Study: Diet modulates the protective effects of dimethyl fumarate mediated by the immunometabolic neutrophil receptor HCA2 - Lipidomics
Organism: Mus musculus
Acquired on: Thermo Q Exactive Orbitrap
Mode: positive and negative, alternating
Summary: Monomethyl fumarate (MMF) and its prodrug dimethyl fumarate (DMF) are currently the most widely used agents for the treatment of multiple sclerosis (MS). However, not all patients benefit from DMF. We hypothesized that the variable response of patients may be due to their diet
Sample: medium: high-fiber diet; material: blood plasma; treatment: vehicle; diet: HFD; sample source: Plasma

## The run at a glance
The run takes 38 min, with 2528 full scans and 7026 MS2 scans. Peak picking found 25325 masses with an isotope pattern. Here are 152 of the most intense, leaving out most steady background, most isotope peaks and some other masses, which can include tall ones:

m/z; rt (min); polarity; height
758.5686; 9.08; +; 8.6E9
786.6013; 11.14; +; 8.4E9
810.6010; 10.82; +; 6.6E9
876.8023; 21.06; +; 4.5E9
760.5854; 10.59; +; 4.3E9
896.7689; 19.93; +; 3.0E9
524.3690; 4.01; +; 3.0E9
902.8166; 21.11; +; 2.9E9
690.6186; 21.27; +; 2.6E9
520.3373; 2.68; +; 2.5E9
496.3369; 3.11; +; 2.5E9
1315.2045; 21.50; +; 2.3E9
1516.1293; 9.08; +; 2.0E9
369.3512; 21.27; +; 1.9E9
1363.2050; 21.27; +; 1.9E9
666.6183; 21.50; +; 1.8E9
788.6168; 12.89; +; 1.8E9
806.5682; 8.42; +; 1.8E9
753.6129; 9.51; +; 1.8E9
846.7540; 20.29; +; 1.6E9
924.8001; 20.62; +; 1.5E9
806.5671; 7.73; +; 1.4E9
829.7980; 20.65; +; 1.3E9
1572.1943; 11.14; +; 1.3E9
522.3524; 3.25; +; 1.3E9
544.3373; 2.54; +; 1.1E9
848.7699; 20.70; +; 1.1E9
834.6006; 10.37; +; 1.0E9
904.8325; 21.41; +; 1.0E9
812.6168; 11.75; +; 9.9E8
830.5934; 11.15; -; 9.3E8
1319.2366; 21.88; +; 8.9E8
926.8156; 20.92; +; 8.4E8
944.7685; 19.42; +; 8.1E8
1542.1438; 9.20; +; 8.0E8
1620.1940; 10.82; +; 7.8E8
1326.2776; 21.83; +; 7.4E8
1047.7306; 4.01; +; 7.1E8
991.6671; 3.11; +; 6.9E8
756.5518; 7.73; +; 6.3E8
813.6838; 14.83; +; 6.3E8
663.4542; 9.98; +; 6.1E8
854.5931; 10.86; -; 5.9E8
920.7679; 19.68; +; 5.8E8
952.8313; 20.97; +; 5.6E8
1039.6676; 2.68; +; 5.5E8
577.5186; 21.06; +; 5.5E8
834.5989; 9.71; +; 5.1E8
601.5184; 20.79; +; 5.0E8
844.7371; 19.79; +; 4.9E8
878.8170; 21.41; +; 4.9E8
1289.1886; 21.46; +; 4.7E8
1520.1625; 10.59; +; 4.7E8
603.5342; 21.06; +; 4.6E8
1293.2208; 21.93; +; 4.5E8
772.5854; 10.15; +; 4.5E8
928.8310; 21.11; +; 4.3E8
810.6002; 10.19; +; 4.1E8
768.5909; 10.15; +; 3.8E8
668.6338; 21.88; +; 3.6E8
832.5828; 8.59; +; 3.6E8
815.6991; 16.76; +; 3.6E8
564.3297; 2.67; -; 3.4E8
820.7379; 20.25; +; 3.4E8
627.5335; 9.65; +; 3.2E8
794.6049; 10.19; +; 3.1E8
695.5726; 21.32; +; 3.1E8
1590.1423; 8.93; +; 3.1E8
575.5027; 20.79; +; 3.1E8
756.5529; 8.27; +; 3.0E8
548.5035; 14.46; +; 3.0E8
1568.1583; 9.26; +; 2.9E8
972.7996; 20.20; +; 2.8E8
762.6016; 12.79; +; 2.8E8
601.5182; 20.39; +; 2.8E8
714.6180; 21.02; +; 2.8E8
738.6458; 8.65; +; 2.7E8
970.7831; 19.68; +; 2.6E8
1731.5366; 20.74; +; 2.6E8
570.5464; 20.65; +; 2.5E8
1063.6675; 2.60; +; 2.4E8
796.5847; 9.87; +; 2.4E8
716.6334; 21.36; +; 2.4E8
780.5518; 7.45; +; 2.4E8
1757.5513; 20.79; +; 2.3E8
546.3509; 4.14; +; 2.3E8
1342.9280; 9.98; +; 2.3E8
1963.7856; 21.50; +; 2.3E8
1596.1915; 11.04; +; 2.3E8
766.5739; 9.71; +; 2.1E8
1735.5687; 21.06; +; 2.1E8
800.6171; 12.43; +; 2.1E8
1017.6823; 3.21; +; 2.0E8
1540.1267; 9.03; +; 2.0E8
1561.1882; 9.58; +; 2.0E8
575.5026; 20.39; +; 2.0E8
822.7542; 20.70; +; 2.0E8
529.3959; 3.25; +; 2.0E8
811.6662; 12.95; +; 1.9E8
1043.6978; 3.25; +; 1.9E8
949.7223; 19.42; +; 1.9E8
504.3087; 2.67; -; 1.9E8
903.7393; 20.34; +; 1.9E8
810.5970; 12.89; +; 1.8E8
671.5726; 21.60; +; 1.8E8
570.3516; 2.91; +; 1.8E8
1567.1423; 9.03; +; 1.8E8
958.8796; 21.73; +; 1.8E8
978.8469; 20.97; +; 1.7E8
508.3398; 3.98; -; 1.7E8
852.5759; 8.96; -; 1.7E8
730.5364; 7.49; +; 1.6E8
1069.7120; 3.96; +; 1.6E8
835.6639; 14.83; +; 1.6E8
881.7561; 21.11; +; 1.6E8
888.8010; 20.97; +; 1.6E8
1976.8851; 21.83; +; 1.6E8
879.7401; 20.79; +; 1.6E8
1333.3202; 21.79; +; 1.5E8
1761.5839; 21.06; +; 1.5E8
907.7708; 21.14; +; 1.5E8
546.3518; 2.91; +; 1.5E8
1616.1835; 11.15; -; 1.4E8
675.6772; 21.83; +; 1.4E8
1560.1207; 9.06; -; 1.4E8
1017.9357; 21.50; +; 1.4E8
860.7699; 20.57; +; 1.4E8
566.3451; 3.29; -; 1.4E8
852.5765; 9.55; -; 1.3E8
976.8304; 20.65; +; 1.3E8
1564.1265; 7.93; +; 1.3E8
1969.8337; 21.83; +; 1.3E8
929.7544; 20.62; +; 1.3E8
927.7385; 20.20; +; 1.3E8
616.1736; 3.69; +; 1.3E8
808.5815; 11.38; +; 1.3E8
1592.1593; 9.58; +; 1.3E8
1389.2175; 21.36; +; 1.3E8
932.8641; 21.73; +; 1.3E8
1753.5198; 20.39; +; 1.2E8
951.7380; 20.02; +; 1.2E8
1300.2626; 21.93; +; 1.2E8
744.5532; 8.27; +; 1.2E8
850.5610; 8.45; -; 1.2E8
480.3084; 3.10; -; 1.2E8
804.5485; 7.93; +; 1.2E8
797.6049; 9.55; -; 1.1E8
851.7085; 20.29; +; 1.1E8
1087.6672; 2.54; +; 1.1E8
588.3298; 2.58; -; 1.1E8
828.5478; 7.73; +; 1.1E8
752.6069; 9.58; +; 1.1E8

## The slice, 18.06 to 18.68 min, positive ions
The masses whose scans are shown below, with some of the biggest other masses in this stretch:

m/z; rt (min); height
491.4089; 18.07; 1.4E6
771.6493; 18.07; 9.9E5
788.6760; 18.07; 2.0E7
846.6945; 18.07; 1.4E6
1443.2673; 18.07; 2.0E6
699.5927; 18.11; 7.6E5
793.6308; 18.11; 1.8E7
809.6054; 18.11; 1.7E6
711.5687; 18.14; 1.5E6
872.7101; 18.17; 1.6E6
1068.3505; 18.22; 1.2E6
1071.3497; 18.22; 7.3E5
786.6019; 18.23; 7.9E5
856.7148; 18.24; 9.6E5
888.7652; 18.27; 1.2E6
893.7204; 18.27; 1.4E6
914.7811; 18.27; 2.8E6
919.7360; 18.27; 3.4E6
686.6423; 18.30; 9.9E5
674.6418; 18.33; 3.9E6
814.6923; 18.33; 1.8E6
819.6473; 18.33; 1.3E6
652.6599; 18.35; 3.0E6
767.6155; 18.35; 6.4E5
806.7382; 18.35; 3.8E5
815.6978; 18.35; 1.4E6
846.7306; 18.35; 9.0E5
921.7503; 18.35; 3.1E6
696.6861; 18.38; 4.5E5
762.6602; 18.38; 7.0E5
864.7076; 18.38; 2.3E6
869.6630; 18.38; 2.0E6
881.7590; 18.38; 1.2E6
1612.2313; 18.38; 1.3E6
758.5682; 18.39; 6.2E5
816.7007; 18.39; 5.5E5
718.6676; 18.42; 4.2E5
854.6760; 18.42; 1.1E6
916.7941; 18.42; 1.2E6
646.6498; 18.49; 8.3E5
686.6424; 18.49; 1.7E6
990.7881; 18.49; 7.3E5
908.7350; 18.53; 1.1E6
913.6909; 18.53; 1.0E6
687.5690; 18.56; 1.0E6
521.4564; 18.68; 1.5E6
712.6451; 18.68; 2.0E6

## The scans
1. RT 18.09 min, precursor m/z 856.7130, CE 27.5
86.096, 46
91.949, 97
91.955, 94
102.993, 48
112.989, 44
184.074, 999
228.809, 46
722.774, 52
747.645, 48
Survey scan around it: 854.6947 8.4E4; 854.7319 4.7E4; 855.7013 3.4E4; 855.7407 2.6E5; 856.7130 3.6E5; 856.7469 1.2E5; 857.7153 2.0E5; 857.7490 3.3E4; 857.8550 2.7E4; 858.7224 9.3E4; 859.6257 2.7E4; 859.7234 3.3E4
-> [M+H]+ of PC O-42:2, C50H98NO7P (rule-based lipid annotation).
Assigned peaks:
  86.096 C5H12N+
  184.074 C5H15NO4P+
  747.645 C47H88O4P+

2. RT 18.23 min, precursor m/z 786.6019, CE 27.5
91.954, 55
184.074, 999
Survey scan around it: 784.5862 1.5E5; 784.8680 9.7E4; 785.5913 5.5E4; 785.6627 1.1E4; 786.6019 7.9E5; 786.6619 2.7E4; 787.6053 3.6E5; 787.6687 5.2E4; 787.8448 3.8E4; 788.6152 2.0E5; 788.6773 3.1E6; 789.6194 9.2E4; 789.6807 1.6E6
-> phosphatidylcholine; PC 36:2; C44H84NO8P; [M+H]+. Only the total of carbons and double bonds is known.
Assigned peaks:
  184.074 C5H15NO4P+

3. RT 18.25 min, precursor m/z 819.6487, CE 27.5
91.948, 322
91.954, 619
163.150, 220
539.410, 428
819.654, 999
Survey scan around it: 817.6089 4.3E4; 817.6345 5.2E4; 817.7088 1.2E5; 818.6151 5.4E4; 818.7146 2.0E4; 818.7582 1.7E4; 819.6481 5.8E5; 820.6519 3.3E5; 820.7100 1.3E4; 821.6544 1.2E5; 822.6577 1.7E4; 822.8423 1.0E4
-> The ion is C51H88NaO6+. This ion alone may not settle the call.

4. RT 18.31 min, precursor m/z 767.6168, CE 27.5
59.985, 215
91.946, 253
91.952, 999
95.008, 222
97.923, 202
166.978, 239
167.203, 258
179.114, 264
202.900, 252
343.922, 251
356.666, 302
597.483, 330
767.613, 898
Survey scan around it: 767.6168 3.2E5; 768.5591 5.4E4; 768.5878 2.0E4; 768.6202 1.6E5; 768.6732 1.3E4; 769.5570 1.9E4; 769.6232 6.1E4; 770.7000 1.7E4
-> The ion is C47H84NaO6+. A better scan would help confirm this. Much of the strong signal is not assigned to this ion.

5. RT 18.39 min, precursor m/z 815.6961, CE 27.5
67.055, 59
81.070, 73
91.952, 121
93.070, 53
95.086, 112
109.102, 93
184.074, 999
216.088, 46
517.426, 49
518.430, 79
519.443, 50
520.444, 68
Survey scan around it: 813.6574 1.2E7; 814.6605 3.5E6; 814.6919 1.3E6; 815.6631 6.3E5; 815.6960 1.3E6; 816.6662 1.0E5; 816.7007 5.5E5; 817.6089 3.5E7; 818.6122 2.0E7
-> SM 42:1;O2, C47H95N2O6P, [M+H]+; sphingomyelin by its class-specific fragments.
Assigned peaks:
  67.055 C5H7+
  81.070 C6H9+
  93.070 C7H9+
  95.086 C7H11+
  109.102 C8H13+
  184.074 C5H15NO4P+

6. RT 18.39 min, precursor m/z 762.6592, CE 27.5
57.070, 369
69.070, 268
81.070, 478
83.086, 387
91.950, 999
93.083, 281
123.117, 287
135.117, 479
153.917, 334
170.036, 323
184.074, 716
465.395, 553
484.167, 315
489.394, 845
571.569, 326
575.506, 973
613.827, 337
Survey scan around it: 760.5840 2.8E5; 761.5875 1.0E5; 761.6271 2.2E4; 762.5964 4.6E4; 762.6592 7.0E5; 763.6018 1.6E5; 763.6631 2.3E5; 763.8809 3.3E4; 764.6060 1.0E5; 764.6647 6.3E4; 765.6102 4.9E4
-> triacylglycerol; TG 44:3; C47H84O6; [M+NH4]+.
Assigned peaks:
  57.070 C4H9+
  69.070 C5H9+
  81.070 C6H9+
  83.086 C6H11+
  123.117 C9H15+
  135.117 C10H15+
  465.395 C29H53O4+
  489.394 C31H53O4+
  571.569 C36H75O4+
  575.506 C37H67O4+

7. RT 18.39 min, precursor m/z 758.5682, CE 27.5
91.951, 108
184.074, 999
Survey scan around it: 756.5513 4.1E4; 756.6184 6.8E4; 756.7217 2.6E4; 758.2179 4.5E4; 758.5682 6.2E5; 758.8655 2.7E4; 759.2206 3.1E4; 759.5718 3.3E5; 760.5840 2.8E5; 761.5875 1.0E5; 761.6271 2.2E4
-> Level 3: PC 34:2 | C42H80NO8P | [M+H]+. Sum composition; the individual chains are not resolved.
Assigned peaks:
  184.074 C5H15NO4P+

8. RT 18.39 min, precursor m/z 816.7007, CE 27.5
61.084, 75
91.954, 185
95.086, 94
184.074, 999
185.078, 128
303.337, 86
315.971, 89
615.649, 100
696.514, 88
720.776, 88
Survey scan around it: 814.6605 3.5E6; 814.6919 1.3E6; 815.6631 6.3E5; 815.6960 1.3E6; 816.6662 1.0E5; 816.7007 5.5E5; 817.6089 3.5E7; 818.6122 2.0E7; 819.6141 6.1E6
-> Likely the lipid SM 42:1;O2 (C47H95N2O6P, [M+H]+). What was isolated is the M+1 isotope of that ion.

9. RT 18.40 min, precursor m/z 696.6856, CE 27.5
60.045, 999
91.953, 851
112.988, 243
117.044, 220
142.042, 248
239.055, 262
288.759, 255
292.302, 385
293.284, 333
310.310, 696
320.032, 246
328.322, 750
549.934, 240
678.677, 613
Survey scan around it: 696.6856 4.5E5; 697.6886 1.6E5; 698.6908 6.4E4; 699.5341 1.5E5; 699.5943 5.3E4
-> A weak lead: Cer 44:0;O3, C44H89NO4, [M+H]+.
Assigned peaks:
  60.045 C2H6NO+
  292.302 C20H38N+
  293.284 C20H37O+
  310.310 C20H40NO+
  328.322 C20H42NO2+
  678.677 C44H88NO3+ (H2O lost)

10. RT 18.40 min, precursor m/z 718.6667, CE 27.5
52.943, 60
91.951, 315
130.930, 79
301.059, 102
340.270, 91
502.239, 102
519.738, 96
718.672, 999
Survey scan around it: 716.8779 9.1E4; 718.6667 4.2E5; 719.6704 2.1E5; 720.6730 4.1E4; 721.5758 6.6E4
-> Appears at about the same time as scan 9, and together they fit one molecule, C44H89NO4, as [M+H]+ there and [M+Na]+ here. So this ion is probably C44H89NNaO4+.

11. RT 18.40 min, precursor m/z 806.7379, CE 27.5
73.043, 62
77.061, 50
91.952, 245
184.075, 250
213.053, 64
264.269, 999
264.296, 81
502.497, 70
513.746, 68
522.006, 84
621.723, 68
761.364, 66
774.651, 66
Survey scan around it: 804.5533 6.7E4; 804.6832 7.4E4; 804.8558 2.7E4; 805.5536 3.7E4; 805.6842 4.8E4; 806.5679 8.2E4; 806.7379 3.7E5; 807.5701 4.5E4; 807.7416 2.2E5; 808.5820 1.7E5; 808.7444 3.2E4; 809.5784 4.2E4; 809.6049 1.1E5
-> Best ion formula, uncertain: C54H96NO3+.
Assigned peaks:
  77.061 C3H9O2+
  184.075 C12H10NO+
  264.269 C18H34N+
  502.497 C34H64NO+

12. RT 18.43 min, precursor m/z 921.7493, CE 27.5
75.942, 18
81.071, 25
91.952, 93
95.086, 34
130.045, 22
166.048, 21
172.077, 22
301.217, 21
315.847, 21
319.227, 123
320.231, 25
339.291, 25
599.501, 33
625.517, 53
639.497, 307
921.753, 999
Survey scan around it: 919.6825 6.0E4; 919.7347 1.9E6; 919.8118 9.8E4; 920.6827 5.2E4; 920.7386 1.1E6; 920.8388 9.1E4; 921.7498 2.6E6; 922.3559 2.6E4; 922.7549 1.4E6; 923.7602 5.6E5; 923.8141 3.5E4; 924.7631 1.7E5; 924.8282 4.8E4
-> Best ion formula, uncertain: C57H102NaO7+.
Assigned peaks:
  81.071 C6H9+
  95.086 C7H11+
  339.291 C21H39O3+
  921.753 precursor

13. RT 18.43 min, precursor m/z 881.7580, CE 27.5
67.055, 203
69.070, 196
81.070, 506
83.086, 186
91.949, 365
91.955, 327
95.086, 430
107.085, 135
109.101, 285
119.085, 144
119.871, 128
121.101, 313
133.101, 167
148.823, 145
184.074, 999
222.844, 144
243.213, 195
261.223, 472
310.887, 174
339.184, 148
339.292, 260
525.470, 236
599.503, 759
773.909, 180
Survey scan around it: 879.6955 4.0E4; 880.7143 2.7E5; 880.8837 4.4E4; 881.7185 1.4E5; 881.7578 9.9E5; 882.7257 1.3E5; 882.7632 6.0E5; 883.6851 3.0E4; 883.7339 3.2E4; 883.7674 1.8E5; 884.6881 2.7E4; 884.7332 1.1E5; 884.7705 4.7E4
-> Low-mass fragments fit 133.101 C10H13+, 121.101 C9H13+, 109.101 C8H13+, 95.086 C7H11+, 83.086 C6H11+, 81.070 C6H9+, 69.070 C5H9+, 67.055 C5H7+.

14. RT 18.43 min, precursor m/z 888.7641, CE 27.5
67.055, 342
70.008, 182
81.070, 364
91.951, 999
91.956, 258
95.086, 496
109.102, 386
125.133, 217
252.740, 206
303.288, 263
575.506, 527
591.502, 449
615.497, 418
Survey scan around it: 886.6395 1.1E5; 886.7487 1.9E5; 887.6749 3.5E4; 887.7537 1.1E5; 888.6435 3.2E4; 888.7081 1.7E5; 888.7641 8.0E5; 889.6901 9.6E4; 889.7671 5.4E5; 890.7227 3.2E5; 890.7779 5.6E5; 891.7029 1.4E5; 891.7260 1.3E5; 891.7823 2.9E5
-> The ion is C55H102NO7+. Likely class: Glycerolipids. A better scan would help confirm this.
Assigned peaks:
  67.055 C5H7+
  81.070 C6H9+
  95.086 C7H11+
  109.102 C8H13+
  125.133 C9H17+
  303.288 C18H39O3+
  575.506 C37H67O4+
  591.502 C37H67O5+
  615.497 C39H67O5+

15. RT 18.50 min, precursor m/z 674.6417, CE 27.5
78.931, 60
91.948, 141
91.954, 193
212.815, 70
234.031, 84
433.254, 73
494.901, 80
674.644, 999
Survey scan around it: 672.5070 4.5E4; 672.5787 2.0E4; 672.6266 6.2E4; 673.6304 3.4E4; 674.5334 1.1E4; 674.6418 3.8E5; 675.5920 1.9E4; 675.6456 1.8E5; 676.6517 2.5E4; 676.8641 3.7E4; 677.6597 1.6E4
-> Best ion formula, uncertain: C42H85NNaO3+. This ion alone may not settle the call.

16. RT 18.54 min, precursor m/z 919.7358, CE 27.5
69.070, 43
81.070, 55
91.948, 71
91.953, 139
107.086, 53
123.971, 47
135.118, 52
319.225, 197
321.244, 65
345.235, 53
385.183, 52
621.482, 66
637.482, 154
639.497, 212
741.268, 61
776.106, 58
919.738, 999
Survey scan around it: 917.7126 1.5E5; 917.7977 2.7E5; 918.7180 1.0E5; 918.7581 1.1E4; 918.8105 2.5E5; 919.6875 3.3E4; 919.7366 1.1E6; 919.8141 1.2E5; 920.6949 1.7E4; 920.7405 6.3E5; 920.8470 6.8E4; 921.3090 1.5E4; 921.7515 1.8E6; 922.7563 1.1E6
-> Best ion formula, uncertain: C57H100NaO7+.
Assigned peaks:
  69.070 C5H9+
  81.070 C6H9+
  107.086 C8H11+
  135.118 C10H15+
  919.738 precursor

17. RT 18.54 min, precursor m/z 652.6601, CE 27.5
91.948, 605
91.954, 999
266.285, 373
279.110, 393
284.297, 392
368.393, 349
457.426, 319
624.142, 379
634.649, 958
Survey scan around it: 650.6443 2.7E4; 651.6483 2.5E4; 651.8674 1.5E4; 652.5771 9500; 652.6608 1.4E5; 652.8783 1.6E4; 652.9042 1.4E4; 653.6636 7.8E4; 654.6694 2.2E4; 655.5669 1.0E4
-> Best ion formula, uncertain: C42H86NO3+. Much of the strong signal is not assigned to this ion.

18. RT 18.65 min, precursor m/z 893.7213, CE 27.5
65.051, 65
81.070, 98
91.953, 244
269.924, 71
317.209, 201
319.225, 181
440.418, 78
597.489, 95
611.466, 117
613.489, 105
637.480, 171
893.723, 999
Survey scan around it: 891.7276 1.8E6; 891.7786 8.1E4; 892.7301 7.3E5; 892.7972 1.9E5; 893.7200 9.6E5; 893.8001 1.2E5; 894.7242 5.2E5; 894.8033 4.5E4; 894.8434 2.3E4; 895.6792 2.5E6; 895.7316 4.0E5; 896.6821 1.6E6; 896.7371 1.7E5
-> The ion is C55H98NaO7+. Likely class: Glycerolipids.
Assigned peaks:
  81.070 C6H9+
  317.209 C18H30NaO3+
  319.225 C18H32NaO3+
  613.489 C39H65O5+
  637.480 C39H66NaO5+
  893.723 precursor

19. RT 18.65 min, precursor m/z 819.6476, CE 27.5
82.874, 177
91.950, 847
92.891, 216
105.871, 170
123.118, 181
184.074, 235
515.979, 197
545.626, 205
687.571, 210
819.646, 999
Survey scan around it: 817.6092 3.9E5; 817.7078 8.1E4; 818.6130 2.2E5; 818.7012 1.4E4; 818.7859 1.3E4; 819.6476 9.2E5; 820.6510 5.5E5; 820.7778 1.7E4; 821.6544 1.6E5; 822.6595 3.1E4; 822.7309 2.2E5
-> The ion is C51H88NaO6+. This ion alone may not settle the call.

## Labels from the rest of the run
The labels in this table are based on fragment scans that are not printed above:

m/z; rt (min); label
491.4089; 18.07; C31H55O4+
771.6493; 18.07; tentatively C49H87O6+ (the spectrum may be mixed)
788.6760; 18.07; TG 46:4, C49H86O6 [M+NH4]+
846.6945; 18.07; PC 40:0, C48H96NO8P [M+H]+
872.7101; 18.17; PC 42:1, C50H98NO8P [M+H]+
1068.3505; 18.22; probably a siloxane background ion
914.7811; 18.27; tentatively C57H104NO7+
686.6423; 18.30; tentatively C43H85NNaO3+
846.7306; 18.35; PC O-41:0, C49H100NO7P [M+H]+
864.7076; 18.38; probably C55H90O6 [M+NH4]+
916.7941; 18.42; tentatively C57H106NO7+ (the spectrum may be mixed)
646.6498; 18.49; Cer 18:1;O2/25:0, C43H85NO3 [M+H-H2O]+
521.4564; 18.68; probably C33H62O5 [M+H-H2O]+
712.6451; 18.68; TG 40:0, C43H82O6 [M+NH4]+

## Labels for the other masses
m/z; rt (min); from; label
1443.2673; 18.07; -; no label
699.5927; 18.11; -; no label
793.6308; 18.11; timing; probably [M+Na]+ of the molecule that gives 788.6760 (TG 46:4)
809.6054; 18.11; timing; probably [M+K]+ of the molecule that gives 788.6760 (TG 46:4)
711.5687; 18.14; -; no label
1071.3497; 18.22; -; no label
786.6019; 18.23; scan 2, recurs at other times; PC 36:2, C44H84NO8P [M+H]+ (perhaps background, or a peak's tail)
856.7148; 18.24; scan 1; PC O-42:2, C50H98NO7P [M+H]+
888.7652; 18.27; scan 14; probably C55H102NO7+
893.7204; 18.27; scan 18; C55H98NaO7+
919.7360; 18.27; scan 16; tentatively C57H100NaO7+
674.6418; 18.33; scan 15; tentatively C42H85NNaO3+
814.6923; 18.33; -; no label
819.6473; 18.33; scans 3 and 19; probably C51H88NaO6+
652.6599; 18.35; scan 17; tentatively C42H86NO3+ (the spectrum may be mixed)
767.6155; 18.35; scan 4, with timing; probably [M+Na]+ of the molecule that gives 762.6602 (TG 44:3)
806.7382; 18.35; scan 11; tentatively C54H96NO3+
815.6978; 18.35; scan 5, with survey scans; probably an isotope peak of 814.6923, and not the ion that its scan alone suggests
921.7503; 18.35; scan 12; tentatively C57H102NaO7+
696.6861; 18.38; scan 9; tentatively Cer 44:0;O3, C44H89NO4 [M+H]+
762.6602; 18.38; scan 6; TG 44:3, C47H84O6 [M+NH4]+
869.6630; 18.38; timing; probably [M+Na]+ of the molecule that gives 864.7076 (C55H90O6)
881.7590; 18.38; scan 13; no label
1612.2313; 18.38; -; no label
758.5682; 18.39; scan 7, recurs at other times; PC 34:2, C42H80NO8P [M+H]+ (perhaps background, or a peak's tail)
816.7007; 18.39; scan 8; perhaps an isotope peak of C47H96N2O6P+
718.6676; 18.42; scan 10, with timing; probably [M+Na]+ of the molecule that gives 696.6861 (tentatively Cer 44:0;O3)
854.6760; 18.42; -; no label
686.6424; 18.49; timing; probably [M+Na]+ of the molecule that gives 646.6498 (Cer 18:1;O2/25:0)
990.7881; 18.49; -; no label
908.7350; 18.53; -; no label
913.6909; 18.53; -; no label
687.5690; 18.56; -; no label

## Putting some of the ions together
- At 18.07 min, 3 masses probably come from one molecule, TG 46:4 (C49H86O6): 788.6760 [M+NH4]+, 793.6308 [M+Na]+ and 809.6054 [M+K]+.
- At 18.38 min, 2 masses probably come from one molecule, TG 44:3 (C47H84O6): 762.6602 [M+NH4]+ and 767.6155 [M+Na]+.
- At 18.38 min, 2 masses probably come from one molecule, tentatively Cer 44:0;O3 (C44H89NO4): 696.6861 [M+H]+ and 718.6676 [M+Na]+.
- At 18.38 min, 2 masses probably come from one molecule, C55H90O6: 864.7076 [M+NH4]+ and 869.6630 [M+Na]+.
- At 18.49 min, 2 masses probably come from one molecule, Cer 18:1;O2/25:0 (C43H85NO3): 646.6498 [M+H-H2O]+ and 686.6424 [M+Na]+.